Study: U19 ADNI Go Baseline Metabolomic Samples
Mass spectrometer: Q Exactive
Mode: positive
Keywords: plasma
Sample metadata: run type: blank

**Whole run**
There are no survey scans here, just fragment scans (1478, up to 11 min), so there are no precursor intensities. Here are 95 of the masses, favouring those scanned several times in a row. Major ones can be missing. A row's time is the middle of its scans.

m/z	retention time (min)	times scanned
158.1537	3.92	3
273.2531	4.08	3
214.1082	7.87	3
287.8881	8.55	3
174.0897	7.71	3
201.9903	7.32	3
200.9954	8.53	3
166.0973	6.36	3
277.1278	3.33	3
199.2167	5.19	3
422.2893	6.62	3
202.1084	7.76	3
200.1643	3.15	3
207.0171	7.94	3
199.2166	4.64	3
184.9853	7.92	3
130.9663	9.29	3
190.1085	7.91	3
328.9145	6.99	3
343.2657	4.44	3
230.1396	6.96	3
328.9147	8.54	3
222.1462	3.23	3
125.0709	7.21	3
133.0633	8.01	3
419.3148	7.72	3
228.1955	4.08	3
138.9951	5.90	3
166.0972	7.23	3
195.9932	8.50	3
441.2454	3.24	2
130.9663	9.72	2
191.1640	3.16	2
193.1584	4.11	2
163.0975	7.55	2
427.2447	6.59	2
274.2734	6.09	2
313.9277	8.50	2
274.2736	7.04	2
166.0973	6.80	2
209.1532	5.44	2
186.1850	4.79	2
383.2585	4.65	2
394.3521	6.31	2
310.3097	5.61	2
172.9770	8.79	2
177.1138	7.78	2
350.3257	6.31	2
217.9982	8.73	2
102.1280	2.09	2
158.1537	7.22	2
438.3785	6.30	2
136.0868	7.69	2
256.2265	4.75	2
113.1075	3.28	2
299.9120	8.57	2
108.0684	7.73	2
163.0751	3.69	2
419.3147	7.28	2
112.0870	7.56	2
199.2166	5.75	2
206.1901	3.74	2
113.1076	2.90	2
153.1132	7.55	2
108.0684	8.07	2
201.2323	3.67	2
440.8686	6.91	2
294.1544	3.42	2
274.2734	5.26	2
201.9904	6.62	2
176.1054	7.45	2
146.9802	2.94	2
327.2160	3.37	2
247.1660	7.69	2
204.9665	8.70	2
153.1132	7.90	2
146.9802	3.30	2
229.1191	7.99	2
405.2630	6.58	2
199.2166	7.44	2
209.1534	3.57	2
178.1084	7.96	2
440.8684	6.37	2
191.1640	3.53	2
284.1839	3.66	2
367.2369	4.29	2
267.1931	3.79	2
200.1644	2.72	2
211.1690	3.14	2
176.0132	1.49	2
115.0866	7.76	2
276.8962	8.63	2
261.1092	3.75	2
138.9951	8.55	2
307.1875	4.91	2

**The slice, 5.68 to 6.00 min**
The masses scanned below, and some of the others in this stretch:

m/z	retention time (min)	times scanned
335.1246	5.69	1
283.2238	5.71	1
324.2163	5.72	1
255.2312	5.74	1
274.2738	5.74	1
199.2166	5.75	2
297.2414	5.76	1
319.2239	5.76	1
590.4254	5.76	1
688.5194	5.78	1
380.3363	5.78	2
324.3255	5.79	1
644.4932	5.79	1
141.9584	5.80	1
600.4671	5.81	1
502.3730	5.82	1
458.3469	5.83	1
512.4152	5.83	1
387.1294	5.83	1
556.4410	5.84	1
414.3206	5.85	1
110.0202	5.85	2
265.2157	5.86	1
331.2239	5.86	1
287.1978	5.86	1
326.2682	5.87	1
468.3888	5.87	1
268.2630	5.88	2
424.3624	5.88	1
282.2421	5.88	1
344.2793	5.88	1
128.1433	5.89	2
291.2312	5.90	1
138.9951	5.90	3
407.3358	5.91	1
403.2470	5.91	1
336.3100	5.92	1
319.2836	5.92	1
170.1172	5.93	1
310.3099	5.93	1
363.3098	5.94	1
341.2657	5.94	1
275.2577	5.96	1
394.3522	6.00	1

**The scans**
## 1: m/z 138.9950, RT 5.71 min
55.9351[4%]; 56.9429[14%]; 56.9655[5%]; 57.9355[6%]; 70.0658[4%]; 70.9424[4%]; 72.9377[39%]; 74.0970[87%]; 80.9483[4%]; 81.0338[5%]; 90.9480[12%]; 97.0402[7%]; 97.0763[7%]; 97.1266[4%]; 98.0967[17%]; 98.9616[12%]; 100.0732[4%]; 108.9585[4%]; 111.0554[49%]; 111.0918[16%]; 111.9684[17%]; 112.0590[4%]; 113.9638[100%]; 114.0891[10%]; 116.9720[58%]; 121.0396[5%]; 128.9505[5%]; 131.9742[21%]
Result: Likely inorganic or metal-containing ion.

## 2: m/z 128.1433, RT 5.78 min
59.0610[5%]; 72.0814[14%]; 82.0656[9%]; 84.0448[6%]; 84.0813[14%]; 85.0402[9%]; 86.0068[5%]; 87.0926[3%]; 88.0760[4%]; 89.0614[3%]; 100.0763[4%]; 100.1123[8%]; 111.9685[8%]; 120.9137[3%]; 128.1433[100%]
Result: Likely formula C8H17N ([M+H]+, ion C8H18N+).

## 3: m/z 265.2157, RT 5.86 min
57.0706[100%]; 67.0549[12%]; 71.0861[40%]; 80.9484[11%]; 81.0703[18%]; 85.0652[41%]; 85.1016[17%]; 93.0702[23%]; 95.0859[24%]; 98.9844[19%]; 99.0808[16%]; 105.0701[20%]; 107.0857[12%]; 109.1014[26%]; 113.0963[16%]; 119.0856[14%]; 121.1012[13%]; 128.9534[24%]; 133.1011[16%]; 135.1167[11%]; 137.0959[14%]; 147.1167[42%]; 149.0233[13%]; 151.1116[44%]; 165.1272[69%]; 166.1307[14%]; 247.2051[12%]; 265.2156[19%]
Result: Ion formula C17H29O2+; adduct and structure open.
Peaks:
- m/z 265.2156 C17H29O2+ precursor
- m/z 247.2051 C17H27O+
- m/z 165.1272 C11H17O+
- m/z 151.1116 C10H15O+
- m/z 147.1167 C11H15+
- m/z 137.0959 C9H13O+
- m/z 135.1167 C10H15+
- m/z 133.1011 C10H13+
- m/z 121.1012 C9H13+
- m/z 119.0856 C9H11+
- m/z 113.0963 C7H13O+
- m/z 109.1014 C8H13+
- m/z 107.0857 C8H11+
- m/z 105.0701 C8H9+
- m/z 99.0808 C6H11O+
- m/z 95.0859 C7H11+
- m/z 93.0702 C7H9+
- m/z 85.1016 C6H13+
- m/z 85.0652 C5H9O+
- m/z 81.0703 C6H9+
- m/z 71.0861 C5H11+
- m/z 67.0549 C5H7+
- m/z 57.0706 C4H9+

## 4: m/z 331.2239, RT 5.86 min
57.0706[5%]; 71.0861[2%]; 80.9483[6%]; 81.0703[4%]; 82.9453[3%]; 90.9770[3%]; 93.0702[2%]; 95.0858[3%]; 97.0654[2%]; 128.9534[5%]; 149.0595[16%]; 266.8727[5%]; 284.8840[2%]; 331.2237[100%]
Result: Likely formula C19H32O3 ([M+Na]+, ion C19H32NaO3+). Another ion of the same compound would help confirm this.
Peaks:
- m/z 331.2237 C19H32NaO3+ precursor
- m/z 149.0595 C9H9O2+
- m/z 97.0654 C6H9O+
- m/z 95.0858 C7H11+
- m/z 93.0702 C7H9+
- m/z 81.0703 C6H9+
- m/z 71.0861 C5H11+
- m/z 57.0706 C4H9+

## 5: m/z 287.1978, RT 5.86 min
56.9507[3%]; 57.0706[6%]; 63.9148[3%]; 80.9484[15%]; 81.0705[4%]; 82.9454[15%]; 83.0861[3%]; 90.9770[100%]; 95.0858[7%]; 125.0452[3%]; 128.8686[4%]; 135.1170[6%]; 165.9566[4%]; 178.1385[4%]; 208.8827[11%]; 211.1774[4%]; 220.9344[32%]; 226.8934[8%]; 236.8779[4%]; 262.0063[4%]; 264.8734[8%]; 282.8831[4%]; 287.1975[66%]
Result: Ion formula C17H28NaO2+; adduct and structure open. Another ion of the same compound would help confirm this. Much of the strong signal is not assigned to this ion.

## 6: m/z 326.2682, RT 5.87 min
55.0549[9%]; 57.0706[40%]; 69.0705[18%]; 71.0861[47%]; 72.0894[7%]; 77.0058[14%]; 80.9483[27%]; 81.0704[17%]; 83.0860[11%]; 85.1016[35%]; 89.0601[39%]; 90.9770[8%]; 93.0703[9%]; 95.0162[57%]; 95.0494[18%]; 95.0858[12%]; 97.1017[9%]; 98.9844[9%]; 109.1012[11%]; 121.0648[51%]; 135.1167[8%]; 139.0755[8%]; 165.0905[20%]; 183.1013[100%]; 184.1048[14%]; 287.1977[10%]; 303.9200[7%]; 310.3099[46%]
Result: Appears at about the same time as scan 4, and the two masses fit one molecule, C19H32O3, as [M+Na]+ there and [M+NH4]+ here. So this ion is probably C19H36NO3+.
Peaks:
- m/z 183.1013 C10H15O3+
- m/z 165.0905 C10H13O2+
- m/z 139.0755 C8H11O2+
- m/z 135.1167 C10H15+
- m/z 121.0648 C8H9O+
- m/z 109.1012 C8H13+
- m/z 97.1017 C7H13+
- m/z 95.0858 C7H11+
- m/z 95.0494 C6H7O+
- m/z 93.0703 C7H9+
- m/z 85.1016 C6H13+
- m/z 83.0860 C6H11+
- m/z 81.0704 C6H9+
- m/z 71.0861 C5H11+
- m/z 69.0705 C5H9+
- m/z 57.0706 C4H9+
- m/z 55.0549 C4H7+

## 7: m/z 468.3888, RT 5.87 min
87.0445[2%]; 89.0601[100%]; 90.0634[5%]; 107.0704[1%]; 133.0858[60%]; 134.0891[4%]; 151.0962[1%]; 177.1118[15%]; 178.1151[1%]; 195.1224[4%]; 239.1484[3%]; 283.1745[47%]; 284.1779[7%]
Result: Likely formula C24H50O7 ([M+NH4]+, ion C24H54NO7+).
Candidates for C24H50O7 [M+NH4]+, with the chance of each:
- Hexaethylene glycol monododecyl ether, CCCCCCCCCCCCOCCOCCOCCOCCOCCOCCO 38%
- CCCCCCCCCCC(C)OCCOCCOCCOCCOCCOCCO (in silico) 5%
- none of these 57%

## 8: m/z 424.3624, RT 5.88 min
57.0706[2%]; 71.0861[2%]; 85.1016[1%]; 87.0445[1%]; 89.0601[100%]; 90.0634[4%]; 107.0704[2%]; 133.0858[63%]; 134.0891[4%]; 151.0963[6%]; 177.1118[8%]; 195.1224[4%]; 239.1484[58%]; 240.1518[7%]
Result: Likely Laureth-5, CCCCCCCCCCCCOCCOCCOCCOCCOCCO or a close isomer (C22H46O6, [M+NH4]+). Likely class: Organooxygen compounds.
Peaks:
- m/z 239.1484 C10H23O6+
- m/z 151.0963 C6H15O4+
Candidates for C22H46O6 [M+NH4]+, with the chance of each:
- Laureth-5, CCCCCCCCCCCCOCCOCCOCCOCCOCCO 49%
- CCCCCCCCCCC(C)OCCOCCOCCOCCOCCO 17%
- CCCCCCCCCC(CC)OCCOCCOCCOCCOCCO 9%
- CCCCCCCC(CCCC)OCCOCCOCCOCCOCCO 4%
- none of these 21%

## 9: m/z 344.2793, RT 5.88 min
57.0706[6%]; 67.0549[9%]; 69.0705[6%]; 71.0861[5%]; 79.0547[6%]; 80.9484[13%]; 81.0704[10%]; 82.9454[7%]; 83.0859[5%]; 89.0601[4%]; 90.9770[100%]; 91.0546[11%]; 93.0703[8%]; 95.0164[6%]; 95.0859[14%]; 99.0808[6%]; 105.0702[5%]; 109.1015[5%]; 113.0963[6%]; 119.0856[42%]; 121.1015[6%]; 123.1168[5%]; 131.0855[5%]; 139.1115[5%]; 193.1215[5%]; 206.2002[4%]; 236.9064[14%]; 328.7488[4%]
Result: Likely formula C19H34O4 ([M+NH4]+, ion C19H38NO4+). Much of the strong signal is not assigned to this ion.

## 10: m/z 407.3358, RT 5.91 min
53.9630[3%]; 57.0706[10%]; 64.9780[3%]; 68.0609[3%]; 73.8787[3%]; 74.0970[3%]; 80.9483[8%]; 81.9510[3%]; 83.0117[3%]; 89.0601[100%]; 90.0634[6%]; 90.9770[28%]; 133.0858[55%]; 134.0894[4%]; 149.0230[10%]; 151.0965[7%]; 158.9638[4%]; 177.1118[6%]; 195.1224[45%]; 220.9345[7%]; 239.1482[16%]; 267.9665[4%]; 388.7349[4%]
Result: Elutes with scan 8, and together they fit one molecule, C22H46O6, as [M+NH4]+ there and [M+H]+ here. Tentatively Laureth-5, CCCCCCCCCCCCOCCOCCOCCOCCOCCO or a related isomer (C22H46O6, [M+H]+).
Peaks:
- m/z 195.1224 C8H19O5+
- m/z 151.0965 C6H15O4+
- m/z 57.0706 C4H9+

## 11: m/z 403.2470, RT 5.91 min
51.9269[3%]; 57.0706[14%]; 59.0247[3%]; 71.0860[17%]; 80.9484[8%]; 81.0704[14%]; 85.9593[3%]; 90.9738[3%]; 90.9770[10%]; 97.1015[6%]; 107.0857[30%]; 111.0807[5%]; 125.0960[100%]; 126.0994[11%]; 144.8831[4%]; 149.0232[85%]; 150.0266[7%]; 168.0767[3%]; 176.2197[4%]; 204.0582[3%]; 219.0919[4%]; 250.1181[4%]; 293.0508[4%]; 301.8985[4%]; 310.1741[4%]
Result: Likely formula C24H34O5 ([M+H]+, ion C24H35O5+). Likely class: Benzene and substituted derivatives.
Peaks:
- m/z 149.0232 C8H5O3+
- m/z 125.0960 C8H13O+
- m/z 111.0807 C7H11O+
- m/z 107.0857 C8H11+
- m/z 97.1015 C7H13+
- m/z 81.0704 C6H9+
- m/z 71.0860 C5H11+
- m/z 57.0706 C4H9+

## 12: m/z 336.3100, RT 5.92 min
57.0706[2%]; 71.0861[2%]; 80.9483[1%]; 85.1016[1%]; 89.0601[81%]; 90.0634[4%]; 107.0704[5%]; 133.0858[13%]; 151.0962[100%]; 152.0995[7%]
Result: Likely Triethylene Glycol Monododecyl Ether, CCCCCCCCCCCCOCCOCCOCCO or a close isomer (C18H38O4, [M+NH4]+).
Peaks:
- m/z 151.0962 C6H15O4+
- m/z 107.0704 C4H11O3+

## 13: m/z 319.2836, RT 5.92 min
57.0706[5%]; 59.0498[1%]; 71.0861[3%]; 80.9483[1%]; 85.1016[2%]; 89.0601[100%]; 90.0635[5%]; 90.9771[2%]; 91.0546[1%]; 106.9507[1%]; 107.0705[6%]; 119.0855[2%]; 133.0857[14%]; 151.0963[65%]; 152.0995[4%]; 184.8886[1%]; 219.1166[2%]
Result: Comes out with scan 12, and the two masses fit one molecule, C18H38O4, as [M+NH4]+ there and [M+H]+ here. C18H38O4, seen as [M+H]+. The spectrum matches Triethylene Glycol Monododecyl Ether, CCCCCCCCCCCCOCCOCCOCCO (MSI level 2). Chain isomers are possible.
Peaks:
- m/z 151.0963 C6H15O4+
- m/z 107.0705 C4H11O3+
- m/z 85.1016 C6H13+
- m/z 71.0861 C5H11+
- m/z 57.0706 C4H9+

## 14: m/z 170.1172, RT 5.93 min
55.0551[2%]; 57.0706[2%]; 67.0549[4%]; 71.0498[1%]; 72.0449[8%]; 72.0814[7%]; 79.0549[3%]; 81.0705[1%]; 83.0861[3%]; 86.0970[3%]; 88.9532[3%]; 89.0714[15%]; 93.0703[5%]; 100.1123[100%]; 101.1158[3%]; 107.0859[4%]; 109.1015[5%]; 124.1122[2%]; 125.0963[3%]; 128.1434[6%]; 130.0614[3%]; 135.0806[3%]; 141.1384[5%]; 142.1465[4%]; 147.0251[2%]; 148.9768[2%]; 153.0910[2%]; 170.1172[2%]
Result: Likely formula C9H15NO2 ([M+H]+, ion C9H16NO2+).
Peaks:
- m/z 170.1172 C9H16NO2+ precursor
- m/z 109.1015 C8H13+
- m/z 100.1123 C6H14N+
- m/z 93.0703 C7H9+
- m/z 72.0814 C4H10N+
- m/z 72.0449 C3H6NO+

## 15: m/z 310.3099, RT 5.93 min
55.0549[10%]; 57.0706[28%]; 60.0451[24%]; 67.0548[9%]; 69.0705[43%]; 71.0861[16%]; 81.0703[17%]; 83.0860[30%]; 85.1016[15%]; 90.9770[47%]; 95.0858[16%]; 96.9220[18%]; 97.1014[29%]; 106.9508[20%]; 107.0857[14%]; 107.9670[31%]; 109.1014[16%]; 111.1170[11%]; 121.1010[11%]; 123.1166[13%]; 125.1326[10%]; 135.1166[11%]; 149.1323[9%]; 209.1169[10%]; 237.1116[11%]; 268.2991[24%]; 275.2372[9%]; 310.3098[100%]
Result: Likely formula C20H39NO ([M+H]+, ion C20H40NO+).
Peaks:
- m/z 310.3098 C20H40NO+ precursor
- m/z 149.1323 C11H17+
- m/z 135.1166 C10H15+
- m/z 125.1326 C9H17+
- m/z 123.1166 C9H15+
- m/z 121.1010 C9H13+
- m/z 111.1170 C8H15+
- m/z 109.1014 C8H13+
- m/z 107.0857 C8H11+
- m/z 97.1014 C7H13+
- m/z 95.0858 C7H11+
- m/z 85.1016 C6H13+
- m/z 83.0860 C6H11+
- m/z 81.0703 C6H9+
- m/z 71.0861 C5H11+
- m/z 69.0705 C5H9+
- m/z 67.0548 C5H7+
- m/z 60.0451 C2H6NO+
- m/z 57.0706 C4H9+
- m/z 55.0549 C4H7+

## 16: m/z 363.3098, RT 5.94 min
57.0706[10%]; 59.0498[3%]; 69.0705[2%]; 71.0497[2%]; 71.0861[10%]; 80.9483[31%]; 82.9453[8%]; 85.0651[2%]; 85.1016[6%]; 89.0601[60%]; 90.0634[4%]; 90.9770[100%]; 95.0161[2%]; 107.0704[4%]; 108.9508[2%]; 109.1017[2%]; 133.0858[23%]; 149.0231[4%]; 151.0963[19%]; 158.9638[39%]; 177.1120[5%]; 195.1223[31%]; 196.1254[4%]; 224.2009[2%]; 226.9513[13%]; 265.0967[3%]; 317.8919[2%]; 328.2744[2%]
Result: Likely formula C20H42O5 ([M+H]+, ion C20H43O5+). Much of the strong signal is not assigned to this ion.

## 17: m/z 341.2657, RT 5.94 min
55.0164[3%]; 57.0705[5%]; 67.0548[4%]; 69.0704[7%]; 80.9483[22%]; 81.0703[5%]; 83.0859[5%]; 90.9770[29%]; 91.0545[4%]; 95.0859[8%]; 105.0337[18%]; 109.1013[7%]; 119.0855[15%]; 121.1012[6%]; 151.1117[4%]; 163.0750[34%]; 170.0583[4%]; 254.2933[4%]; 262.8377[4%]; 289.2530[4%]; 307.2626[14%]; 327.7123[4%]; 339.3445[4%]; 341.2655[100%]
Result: Appears at about the same time as scan 12, and together they fit one molecule, C18H38O4, as [M+NH4]+ there and [M+Na]+ here. The ion is then C18H38NaO4+.

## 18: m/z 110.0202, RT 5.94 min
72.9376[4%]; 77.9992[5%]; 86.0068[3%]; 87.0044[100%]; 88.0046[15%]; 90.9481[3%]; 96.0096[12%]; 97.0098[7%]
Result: Likely inorganic or metal-containing ion. A better scan would help confirm this.

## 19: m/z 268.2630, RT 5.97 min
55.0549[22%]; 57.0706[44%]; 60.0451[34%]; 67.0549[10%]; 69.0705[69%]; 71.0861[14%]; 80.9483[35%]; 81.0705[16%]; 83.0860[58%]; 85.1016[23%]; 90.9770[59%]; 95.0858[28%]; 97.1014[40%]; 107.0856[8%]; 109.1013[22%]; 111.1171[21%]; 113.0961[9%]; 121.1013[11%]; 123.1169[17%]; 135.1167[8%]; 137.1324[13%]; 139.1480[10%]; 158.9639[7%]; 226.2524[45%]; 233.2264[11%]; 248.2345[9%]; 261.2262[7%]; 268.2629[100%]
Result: Likely formula C17H33NO ([M+H]+, ion C17H34NO+).
Peaks:
- m/z 268.2629 C17H34NO+ precursor
- m/z 233.2264 C17H29+
- m/z 226.2524 C15H32N+
- m/z 139.1480 C10H19+
- m/z 137.1324 C10H17+
- m/z 135.1167 C10H15+
- m/z 123.1169 C9H15+
- m/z 121.1013 C9H13+
- m/z 113.0961 C7H13O+
- m/z 111.1171 C8H15+
- m/z 109.1013 C8H13+
- m/z 107.0856 C8H11+
- m/z 97.1014 C7H13+
- m/z 95.0858 C7H11+
- m/z 85.1016 C6H13+
- m/z 83.0860 C6H11+
- m/z 81.0705 C6H9+
- m/z 71.0861 C5H11+
- m/z 69.0705 C5H9+
- m/z 67.0549 C5H7+
- m/z 60.0451 C2H6NO+
- m/z 57.0706 C4H9+
- m/z 55.0549 C4H7+

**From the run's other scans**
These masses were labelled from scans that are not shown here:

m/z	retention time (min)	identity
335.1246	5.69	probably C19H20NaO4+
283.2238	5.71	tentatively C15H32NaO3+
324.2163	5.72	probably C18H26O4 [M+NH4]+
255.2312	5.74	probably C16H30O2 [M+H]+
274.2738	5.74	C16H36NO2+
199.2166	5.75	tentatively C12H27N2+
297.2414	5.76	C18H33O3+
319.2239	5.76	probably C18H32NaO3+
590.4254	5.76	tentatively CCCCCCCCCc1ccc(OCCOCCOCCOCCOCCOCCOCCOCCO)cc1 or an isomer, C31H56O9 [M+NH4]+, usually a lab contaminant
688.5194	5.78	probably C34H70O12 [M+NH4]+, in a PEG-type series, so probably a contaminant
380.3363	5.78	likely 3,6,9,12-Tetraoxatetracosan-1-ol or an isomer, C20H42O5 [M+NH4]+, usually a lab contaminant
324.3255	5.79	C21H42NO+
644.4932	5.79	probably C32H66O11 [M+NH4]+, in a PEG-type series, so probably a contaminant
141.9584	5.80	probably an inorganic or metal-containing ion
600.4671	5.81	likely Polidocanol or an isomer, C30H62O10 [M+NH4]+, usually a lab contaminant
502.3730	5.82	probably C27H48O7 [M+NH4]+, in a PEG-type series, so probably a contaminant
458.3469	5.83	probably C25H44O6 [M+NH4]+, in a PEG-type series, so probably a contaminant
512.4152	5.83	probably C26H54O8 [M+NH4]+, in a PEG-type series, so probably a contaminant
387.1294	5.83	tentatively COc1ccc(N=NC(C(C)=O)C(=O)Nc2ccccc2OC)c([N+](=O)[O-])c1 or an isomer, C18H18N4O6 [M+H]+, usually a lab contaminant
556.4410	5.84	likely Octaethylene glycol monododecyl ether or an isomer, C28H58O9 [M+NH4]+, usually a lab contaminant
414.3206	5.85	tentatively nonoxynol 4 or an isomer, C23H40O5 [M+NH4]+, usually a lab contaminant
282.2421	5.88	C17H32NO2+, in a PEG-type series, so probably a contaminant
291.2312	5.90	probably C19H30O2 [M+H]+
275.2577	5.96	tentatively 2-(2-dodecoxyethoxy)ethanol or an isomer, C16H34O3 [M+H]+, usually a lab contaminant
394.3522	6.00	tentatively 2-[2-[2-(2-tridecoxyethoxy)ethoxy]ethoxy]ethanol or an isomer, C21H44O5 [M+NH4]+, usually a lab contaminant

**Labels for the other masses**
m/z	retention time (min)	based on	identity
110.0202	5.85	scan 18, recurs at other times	probably an inorganic or metal-containing ion (perhaps background, or a peak's tail)
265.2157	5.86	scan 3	C17H29O2+
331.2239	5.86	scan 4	probably C19H32O3 [M+Na]+
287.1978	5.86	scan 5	probably C17H28NaO2+ (the spectrum may be mixed)
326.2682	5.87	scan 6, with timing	probably [M+NH4]+ of the molecule that gives 331.2239 (C19H32O3)
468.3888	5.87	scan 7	probably C24H50O7 [M+NH4]+, in a PEG-type series, so probably a contaminant
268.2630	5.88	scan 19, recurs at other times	probably C17H33NO [M+H]+ (perhaps background, or a peak's tail)
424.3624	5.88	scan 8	likely Laureth-5 or an isomer, C22H46O6 [M+NH4]+, usually a lab contaminant
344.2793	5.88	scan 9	probably C19H34O4 [M+NH4]+ (the spectrum may be mixed)
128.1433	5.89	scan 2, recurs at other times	probably C8H17N [M+H]+ (perhaps background, or a peak's tail)
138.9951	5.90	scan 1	probably an inorganic or metal-containing ion
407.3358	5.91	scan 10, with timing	probably [M+H]+ of the molecule that gives 424.3624 (likely Laureth-5 or an isomer), usually a lab contaminant
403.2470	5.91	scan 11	probably C24H34O5 [M+H]+
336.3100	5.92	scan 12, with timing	probably [M+NH4]+ of the molecule that gives 319.2836 (putatively Triethylene Glycol Monododecyl Ether or an isomer), usually a lab contaminant
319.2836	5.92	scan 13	putatively Triethylene Glycol Monododecyl Ether or an isomer, C18H38O4 [M+H]+, usually a lab contaminant
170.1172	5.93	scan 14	probably C9H15NO2 [M+H]+
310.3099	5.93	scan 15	probably C20H39NO [M+H]+
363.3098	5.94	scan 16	probably C20H42O5 [M+H]+ (the spectrum may be mixed)
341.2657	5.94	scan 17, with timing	probably [M+Na]+ of the molecule that gives 319.2836 (putatively Triethylene Glycol Monododecyl Ether or an isomer), usually a lab contaminant

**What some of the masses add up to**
- At 5.86 min, 2 masses probably come from one molecule, C19H32O3: 331.2239 [M+Na]+ and 326.2682 [M+NH4]+.
- At 5.88 min, 2 masses probably come from one molecule, likely Laureth-5 or an isomer (C22H46O6), usually a lab contaminant: 424.3624 [M+NH4]+ and 407.3358 [M+H]+.
- At 5.92 min, 3 masses probably come from one molecule, putatively Triethylene Glycol Monododecyl Ether or an isomer (C18H38O4), usually a lab contaminant: 319.2836 [M+H]+, 341.2657 [M+Na]+ and 336.3100 [M+NH4]+.